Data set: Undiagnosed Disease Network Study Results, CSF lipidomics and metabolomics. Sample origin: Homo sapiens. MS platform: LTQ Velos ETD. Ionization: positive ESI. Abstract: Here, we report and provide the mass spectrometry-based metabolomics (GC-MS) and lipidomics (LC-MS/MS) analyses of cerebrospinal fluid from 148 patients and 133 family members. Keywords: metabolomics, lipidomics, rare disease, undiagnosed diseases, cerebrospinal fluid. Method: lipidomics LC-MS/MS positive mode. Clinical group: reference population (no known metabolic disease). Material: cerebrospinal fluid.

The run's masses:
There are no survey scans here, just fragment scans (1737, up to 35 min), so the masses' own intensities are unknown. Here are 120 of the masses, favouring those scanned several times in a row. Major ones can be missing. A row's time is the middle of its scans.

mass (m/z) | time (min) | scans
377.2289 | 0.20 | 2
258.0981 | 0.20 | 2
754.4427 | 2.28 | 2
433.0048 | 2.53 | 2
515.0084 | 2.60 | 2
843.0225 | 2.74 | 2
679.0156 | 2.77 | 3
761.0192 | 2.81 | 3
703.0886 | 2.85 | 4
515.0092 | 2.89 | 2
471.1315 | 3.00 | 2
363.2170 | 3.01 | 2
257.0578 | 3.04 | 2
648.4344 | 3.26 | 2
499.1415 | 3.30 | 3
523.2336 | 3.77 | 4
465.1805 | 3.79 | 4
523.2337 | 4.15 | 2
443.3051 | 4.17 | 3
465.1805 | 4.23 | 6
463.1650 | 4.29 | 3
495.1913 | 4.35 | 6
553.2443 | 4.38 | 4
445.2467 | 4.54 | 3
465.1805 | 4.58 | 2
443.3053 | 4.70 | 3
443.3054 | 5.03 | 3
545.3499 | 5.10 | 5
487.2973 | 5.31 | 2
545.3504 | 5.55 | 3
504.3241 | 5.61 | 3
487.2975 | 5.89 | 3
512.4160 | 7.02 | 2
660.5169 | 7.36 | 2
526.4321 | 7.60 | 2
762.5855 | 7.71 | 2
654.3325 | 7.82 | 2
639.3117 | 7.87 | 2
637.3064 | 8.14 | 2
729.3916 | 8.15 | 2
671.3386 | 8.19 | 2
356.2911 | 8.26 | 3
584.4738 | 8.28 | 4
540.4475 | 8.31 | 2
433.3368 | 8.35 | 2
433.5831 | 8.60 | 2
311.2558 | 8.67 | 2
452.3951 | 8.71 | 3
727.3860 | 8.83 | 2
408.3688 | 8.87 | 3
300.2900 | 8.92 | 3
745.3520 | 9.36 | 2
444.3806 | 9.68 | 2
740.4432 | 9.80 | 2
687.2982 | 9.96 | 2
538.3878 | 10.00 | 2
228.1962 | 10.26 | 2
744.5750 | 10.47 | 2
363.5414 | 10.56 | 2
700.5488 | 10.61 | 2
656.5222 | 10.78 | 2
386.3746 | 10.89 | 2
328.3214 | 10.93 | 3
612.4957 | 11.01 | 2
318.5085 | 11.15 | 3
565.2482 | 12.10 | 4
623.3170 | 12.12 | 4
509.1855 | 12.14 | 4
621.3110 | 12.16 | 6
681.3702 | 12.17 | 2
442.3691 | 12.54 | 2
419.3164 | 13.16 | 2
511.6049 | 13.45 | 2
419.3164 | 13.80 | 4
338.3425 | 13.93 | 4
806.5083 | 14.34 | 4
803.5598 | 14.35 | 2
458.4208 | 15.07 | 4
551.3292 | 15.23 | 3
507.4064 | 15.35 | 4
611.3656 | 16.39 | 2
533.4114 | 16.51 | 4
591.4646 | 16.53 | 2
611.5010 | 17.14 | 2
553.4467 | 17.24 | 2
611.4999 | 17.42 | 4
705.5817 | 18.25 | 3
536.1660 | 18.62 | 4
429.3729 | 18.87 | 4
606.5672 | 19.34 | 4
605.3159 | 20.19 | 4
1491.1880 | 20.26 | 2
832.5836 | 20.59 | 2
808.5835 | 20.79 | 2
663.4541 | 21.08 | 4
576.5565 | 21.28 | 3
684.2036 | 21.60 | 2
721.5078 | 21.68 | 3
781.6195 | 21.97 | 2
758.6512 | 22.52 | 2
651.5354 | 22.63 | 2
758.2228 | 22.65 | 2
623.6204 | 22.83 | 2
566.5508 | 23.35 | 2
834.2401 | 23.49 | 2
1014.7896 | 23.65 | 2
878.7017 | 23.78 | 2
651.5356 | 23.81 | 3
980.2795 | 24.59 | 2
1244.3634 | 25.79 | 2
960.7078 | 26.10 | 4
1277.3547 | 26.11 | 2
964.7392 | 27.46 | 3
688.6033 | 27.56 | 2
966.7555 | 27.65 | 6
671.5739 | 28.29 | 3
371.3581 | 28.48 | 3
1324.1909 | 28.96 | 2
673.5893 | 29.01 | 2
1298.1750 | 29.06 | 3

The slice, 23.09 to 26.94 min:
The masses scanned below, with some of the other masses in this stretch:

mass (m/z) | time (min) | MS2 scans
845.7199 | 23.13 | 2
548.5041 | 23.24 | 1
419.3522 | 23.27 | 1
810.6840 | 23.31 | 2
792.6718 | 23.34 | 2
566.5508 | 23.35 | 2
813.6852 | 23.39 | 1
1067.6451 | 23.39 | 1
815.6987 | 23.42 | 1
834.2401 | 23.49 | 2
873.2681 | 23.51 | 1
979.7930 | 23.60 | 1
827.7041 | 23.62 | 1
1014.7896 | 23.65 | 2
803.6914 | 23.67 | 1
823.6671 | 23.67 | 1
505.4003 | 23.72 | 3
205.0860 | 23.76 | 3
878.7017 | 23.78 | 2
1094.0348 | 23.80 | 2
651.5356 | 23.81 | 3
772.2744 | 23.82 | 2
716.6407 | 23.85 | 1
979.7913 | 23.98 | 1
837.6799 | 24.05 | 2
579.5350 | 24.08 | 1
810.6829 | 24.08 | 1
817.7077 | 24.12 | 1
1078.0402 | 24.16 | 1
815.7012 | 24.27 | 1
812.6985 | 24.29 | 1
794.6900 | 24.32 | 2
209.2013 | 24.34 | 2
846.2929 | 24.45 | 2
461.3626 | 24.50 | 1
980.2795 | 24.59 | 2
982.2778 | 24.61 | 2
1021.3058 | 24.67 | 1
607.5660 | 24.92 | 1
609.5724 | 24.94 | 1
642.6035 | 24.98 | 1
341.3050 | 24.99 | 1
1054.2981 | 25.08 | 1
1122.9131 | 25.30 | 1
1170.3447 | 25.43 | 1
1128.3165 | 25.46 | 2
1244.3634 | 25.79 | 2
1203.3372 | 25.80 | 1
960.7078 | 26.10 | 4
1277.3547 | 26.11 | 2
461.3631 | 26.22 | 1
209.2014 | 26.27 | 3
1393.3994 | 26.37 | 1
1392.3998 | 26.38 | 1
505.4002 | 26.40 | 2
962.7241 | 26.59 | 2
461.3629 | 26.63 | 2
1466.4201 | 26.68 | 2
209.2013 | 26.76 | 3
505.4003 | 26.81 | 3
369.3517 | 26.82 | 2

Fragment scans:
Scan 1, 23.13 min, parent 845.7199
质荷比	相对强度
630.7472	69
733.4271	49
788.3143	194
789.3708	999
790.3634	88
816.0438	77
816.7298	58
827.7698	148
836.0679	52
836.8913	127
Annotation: Ion formula probably C48H97N2O9+. This ion alone may not settle the call.

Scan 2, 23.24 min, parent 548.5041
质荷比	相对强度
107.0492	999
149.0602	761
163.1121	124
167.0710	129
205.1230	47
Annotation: [M+NH4]+ of C35H62O3; probably Irganox 1076, CCCCCCCCCCCCCCCCCCOC(=O)CCc1cc(C(C)(C)C)c(O)c(C(C)(C)C)c1 or a near isomer. Estimated probability 0.82.
Peak formulas, by exact mass:
  107.0492 C7H7O+
  149.0602 C9H9O2+
  163.1121 C11H15O+
  167.0710 C9H11O3+
  205.1230 C13H17O2+

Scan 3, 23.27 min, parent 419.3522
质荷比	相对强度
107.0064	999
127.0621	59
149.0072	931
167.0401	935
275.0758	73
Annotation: Ion formula probably C27H47O3+. A better scan would help confirm this. Some main peaks are unassigned, so the spectrum may be mixed.

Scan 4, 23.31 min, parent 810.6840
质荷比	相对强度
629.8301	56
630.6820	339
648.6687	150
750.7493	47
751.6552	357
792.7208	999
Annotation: Ion formula probably C48H92NO8+. A better scan would help confirm this. Some main peaks are unassigned, so the spectrum may be mixed.

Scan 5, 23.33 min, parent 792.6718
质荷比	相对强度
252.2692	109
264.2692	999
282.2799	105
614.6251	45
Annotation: Probably HexCer 42:2;O2, C48H91NO8, as [M+H-H2O]+. Estimated probability 0.82.
Peak formulas, by exact mass:
  252.2692 C17H34N+
  264.2692 C18H34N+
  282.2799 C18H36NO+
  614.6251 C42H80NO+

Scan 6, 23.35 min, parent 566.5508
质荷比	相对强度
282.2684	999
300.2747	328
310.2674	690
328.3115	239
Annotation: Ion formula probably C36H72NO3+. A better scan would help confirm this. Some main peaks are unassigned, so the spectrum may be mixed.

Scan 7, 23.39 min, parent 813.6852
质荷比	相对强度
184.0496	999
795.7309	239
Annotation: Ion formula probably C47H94N2O6P+. Estimated probability 0.54.

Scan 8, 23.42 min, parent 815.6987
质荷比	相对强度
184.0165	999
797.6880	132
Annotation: A weak lead: SM 42:1;O2, C47H96N2O6P, [M]+. Estimated probability 0.55.
Peak formulas, by exact mass:
  184.0165 C7H7NO3P+
  797.6880 C47H94N2O5P+ (loss of H2O)

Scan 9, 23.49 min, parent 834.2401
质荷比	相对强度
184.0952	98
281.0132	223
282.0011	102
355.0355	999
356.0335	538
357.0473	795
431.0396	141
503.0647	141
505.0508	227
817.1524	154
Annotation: Reads as siloxane background ion. A better scan would help confirm this. Estimated probability 0.93.

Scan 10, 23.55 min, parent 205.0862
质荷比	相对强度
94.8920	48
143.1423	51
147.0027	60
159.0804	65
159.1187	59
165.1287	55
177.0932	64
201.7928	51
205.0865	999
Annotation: Ion formula probably C12H13O3+.

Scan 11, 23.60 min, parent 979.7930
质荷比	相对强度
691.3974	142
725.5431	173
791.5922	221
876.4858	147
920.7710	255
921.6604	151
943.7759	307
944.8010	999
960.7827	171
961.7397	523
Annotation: Ion formula probably C60H108NaO8+.

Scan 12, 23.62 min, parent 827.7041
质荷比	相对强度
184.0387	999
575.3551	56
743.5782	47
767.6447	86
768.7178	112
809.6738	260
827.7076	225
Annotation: A weak lead: SM 43:2;O2, C48H95N2O6P, [M+H]+. Estimated probability 0.57.
Peak formulas, by exact mass:
  184.0387 C11H6NO2+
  767.6447 C45H88N2O5P+ (loss of C3H8O)
  827.7076 precursor

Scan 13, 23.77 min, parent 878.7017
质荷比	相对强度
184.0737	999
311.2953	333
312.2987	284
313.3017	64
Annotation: Level 3: PC O-44:5 | C52H96NO7P | [M+H]+.
Peak formulas, by exact mass:
  184.0737 C5H15NO4P+
  311.2953 C20H39O2+

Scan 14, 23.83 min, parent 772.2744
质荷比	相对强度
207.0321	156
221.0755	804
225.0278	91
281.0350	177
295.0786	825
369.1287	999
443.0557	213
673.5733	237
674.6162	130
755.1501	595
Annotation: Reads as siloxane background ion. A better scan would help confirm this. Estimated probability 0.93.

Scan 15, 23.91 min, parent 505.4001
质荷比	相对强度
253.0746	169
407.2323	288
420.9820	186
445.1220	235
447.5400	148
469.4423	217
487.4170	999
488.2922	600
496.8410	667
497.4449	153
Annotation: Ion formula probably C30H53N2O4+. A better scan would help confirm this.

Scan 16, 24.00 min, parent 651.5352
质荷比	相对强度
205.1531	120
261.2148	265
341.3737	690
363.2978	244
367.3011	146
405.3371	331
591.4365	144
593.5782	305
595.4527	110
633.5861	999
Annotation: Ion formula probably C43H71O4+. A better scan would help confirm this.

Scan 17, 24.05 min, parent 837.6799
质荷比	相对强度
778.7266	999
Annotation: The ion is C47H95N2NaO6P+. A better scan would help confirm this. Some main peaks are unassigned, so the spectrum may be mixed.

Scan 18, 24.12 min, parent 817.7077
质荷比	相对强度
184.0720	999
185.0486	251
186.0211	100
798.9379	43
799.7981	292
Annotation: Ion formula probably C47H96N2O6P+. What was isolated is the M+2 isotope of that ion.

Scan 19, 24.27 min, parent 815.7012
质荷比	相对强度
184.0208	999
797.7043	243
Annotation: Ion formula probably C47H96N2O6P+. Some main peaks are unassigned, so the spectrum may be mixed.

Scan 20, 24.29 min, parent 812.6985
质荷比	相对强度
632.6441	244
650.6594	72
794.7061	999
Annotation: Ion formula probably C48H94NO8+. Some main peaks are unassigned, so the spectrum may be mixed.

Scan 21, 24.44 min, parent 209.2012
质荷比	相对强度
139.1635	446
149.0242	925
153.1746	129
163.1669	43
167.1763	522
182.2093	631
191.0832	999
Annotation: Ion formula probably C13H25N2+. A better scan would help confirm this. Some main peaks are unassigned, so the spectrum may be mixed.

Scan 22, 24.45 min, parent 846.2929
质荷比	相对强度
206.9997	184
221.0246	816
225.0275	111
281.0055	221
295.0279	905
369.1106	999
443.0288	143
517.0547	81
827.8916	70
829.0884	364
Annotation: Reads as siloxane background ion. A better scan would help confirm this. Estimated probability 0.93.

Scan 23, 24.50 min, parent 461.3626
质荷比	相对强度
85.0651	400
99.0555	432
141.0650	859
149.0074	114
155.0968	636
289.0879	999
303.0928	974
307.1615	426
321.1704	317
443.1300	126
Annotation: The ion is C29H49O4+. A better scan would help confirm this. Some main peaks are unassigned, so the spectrum may be mixed.

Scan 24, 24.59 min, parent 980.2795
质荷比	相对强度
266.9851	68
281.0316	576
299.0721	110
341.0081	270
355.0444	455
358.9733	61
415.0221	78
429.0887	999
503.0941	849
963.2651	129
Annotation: Reads as siloxane background ion. A better scan would help confirm this. Estimated probability 0.93.

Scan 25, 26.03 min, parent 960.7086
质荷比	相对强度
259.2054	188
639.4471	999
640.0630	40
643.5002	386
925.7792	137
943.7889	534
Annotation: Ion formula probably C63H94NO6+. A better scan would help confirm this. Estimated probability 0.71.
Peak formulas, by exact mass:
  259.2054 C18H27O+

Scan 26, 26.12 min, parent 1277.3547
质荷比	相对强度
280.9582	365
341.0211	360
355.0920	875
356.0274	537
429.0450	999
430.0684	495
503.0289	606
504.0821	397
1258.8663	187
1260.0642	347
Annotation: Reads as siloxane background ion. A better scan would help confirm this. Estimated probability 0.93.

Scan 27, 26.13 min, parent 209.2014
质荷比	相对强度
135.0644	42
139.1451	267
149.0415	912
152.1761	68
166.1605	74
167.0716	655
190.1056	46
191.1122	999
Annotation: The ion is C13H25N2+. A better scan would help confirm this. Some main peaks are unassigned, so the spectrum may be mixed.

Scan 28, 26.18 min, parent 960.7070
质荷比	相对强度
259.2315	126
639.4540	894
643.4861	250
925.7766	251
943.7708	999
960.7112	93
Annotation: Ion formula probably C63H94NO6+. A better scan would help confirm this.

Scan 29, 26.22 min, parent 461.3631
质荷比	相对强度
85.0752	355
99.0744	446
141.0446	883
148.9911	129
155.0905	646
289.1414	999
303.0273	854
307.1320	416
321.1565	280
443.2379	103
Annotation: The ion is C29H49O4+. A better scan would help confirm this. Some main peaks are unassigned, so the spectrum may be mixed.

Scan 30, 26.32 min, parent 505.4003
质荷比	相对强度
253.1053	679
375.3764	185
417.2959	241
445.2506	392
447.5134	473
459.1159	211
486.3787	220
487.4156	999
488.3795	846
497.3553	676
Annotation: Ion formula probably C30H53N2O4+. A better scan would help confirm this.

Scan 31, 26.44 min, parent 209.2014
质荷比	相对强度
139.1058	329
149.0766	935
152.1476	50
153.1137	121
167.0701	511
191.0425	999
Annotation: The ion is C13H25N2+. A better scan would help confirm this. Some main peaks are unassigned, so the spectrum may be mixed.

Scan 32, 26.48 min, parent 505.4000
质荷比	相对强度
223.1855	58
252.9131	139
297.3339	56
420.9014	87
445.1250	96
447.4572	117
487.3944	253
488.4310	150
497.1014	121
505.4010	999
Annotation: Ion formula probably C30H53N2O4+. A better scan would help confirm this.

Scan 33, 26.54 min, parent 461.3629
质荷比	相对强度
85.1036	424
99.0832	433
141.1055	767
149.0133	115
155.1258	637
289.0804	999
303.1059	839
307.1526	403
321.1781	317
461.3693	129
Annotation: Ion formula probably C29H49O4+. This ion alone may not settle the call. Some main peaks are unassigned, so the spectrum may be mixed.

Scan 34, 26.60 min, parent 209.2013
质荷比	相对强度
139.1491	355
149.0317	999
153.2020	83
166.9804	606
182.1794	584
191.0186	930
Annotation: The ion is C13H25N2+. A better scan would help confirm this. Some main peaks are unassigned, so the spectrum may be mixed.

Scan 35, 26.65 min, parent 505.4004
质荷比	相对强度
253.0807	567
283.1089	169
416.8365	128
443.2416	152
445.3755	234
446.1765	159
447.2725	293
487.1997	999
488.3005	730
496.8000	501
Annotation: Ion formula probably C30H53N2O4+. A better scan would help confirm this. Some main peaks are unassigned, so the spectrum may be mixed.

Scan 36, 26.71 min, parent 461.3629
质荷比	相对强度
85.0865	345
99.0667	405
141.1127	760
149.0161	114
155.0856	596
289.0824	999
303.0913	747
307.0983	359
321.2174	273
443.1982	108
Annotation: Low-mass fragments fit 155.0856 C12H11+, 99.0667 C3H7N4+. No confident formula. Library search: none.

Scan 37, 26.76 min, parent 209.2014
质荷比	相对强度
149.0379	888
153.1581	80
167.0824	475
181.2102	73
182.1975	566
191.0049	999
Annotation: The ion is C13H25N2+. A better scan would help confirm this. Some main peaks are unassigned, so the spectrum may be mixed.

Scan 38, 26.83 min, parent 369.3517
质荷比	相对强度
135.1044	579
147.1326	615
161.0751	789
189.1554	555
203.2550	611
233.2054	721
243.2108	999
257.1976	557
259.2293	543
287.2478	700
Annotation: Ion formula probably C27H45+. Some main peaks are unassigned, so the spectrum may be mixed.

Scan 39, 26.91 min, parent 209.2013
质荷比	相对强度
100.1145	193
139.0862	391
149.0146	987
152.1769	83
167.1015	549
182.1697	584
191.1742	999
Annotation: The ion is C13H25N2+. A better scan would help confirm this. Some main peaks are unassigned, so the spectrum may be mixed.

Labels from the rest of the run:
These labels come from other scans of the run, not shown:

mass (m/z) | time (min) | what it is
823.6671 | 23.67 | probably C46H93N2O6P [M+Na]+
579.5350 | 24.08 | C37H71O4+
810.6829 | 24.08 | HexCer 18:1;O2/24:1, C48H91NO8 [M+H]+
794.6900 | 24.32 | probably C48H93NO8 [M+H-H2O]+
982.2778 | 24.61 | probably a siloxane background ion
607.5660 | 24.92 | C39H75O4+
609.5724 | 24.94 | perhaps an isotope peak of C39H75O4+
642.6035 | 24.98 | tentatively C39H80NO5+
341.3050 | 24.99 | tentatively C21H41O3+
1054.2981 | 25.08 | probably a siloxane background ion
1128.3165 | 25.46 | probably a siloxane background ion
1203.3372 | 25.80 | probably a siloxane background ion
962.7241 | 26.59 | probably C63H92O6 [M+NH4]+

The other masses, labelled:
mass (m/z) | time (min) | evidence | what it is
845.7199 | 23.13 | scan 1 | tentatively C48H97N2O9+
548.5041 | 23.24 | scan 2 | likely Irganox 1076 or an isomer, C35H62O3 [M+NH4]+, usually a lab contaminant
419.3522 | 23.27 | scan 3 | tentatively C27H47O3+ (the spectrum may be mixed)
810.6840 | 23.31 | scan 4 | tentatively C48H92NO8+ (the spectrum may be mixed)
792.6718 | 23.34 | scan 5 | likely HexCer 42:2;O2, C48H91NO8 [M+H-H2O]+
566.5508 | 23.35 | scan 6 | tentatively C36H72NO3+ (the spectrum may be mixed)
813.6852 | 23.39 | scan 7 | tentatively C47H94N2O6P+
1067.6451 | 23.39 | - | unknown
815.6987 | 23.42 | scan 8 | tentatively SM 42:1;O2, C47H96N2O6P [M]+
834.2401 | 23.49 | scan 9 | probably a siloxane background ion
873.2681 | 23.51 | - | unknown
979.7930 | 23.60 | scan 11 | tentatively C60H108NaO8+
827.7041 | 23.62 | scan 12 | tentatively SM 43:2;O2, C48H95N2O6P [M+H]+
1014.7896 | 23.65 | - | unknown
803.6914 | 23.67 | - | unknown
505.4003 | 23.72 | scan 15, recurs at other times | tentatively C30H53N2O4+ (perhaps background, or a peak's tail)
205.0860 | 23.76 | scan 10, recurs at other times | tentatively C12H13O3+ (perhaps background, or a peak's tail)
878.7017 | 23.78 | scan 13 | PC O-44:5, C52H96NO7P [M+H]+
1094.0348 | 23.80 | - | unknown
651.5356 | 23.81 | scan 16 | tentatively C43H71O4+
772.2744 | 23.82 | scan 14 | probably a siloxane background ion
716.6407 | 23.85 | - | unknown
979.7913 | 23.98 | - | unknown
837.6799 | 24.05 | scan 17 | probably C47H95N2NaO6P+ (the spectrum may be mixed)
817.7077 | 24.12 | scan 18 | perhaps an isotope peak of C47H96N2O6P+
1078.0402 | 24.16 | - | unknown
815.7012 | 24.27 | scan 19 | tentatively C47H96N2O6P+ (the spectrum may be mixed)
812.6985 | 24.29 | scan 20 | tentatively C48H94NO8+ (the spectrum may be mixed)
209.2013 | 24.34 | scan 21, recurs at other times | tentatively C13H25N2+ (the spectrum may be mixed) (perhaps background, or a peak's tail)
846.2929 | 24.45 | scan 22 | probably a siloxane background ion
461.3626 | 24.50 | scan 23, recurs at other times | probably C29H49O4+ (the spectrum may be mixed) (perhaps background, or a peak's tail)
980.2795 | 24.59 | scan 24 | probably a siloxane background ion
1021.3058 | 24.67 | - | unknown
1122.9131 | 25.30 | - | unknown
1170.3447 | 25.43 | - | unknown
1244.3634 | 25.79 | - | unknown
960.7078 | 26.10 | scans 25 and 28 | tentatively C63H94NO6+
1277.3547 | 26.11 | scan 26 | probably a siloxane background ion
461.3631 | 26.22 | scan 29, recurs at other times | probably C29H49O4+ (the spectrum may be mixed) (perhaps background, or a peak's tail)
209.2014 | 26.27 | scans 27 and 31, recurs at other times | probably C13H25N2+ (the spectrum may be mixed) (perhaps background, or a peak's tail)
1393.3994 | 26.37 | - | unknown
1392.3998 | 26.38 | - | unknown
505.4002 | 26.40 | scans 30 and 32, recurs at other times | tentatively C30H53N2O4+ (perhaps background, or a peak's tail)
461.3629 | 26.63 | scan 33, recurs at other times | tentatively C29H49O4+ (the spectrum may be mixed) (perhaps background, or a peak's tail)
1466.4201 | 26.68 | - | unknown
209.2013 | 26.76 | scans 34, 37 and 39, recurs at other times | probably C13H25N2+ (the spectrum may be mixed) (perhaps background, or a peak's tail)
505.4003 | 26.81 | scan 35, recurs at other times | tentatively C30H53N2O4+ (the spectrum may be mixed) (perhaps background, or a peak's tail)
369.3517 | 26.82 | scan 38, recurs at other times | tentatively C27H45+ (the spectrum may be mixed) (perhaps background, or a peak's tail)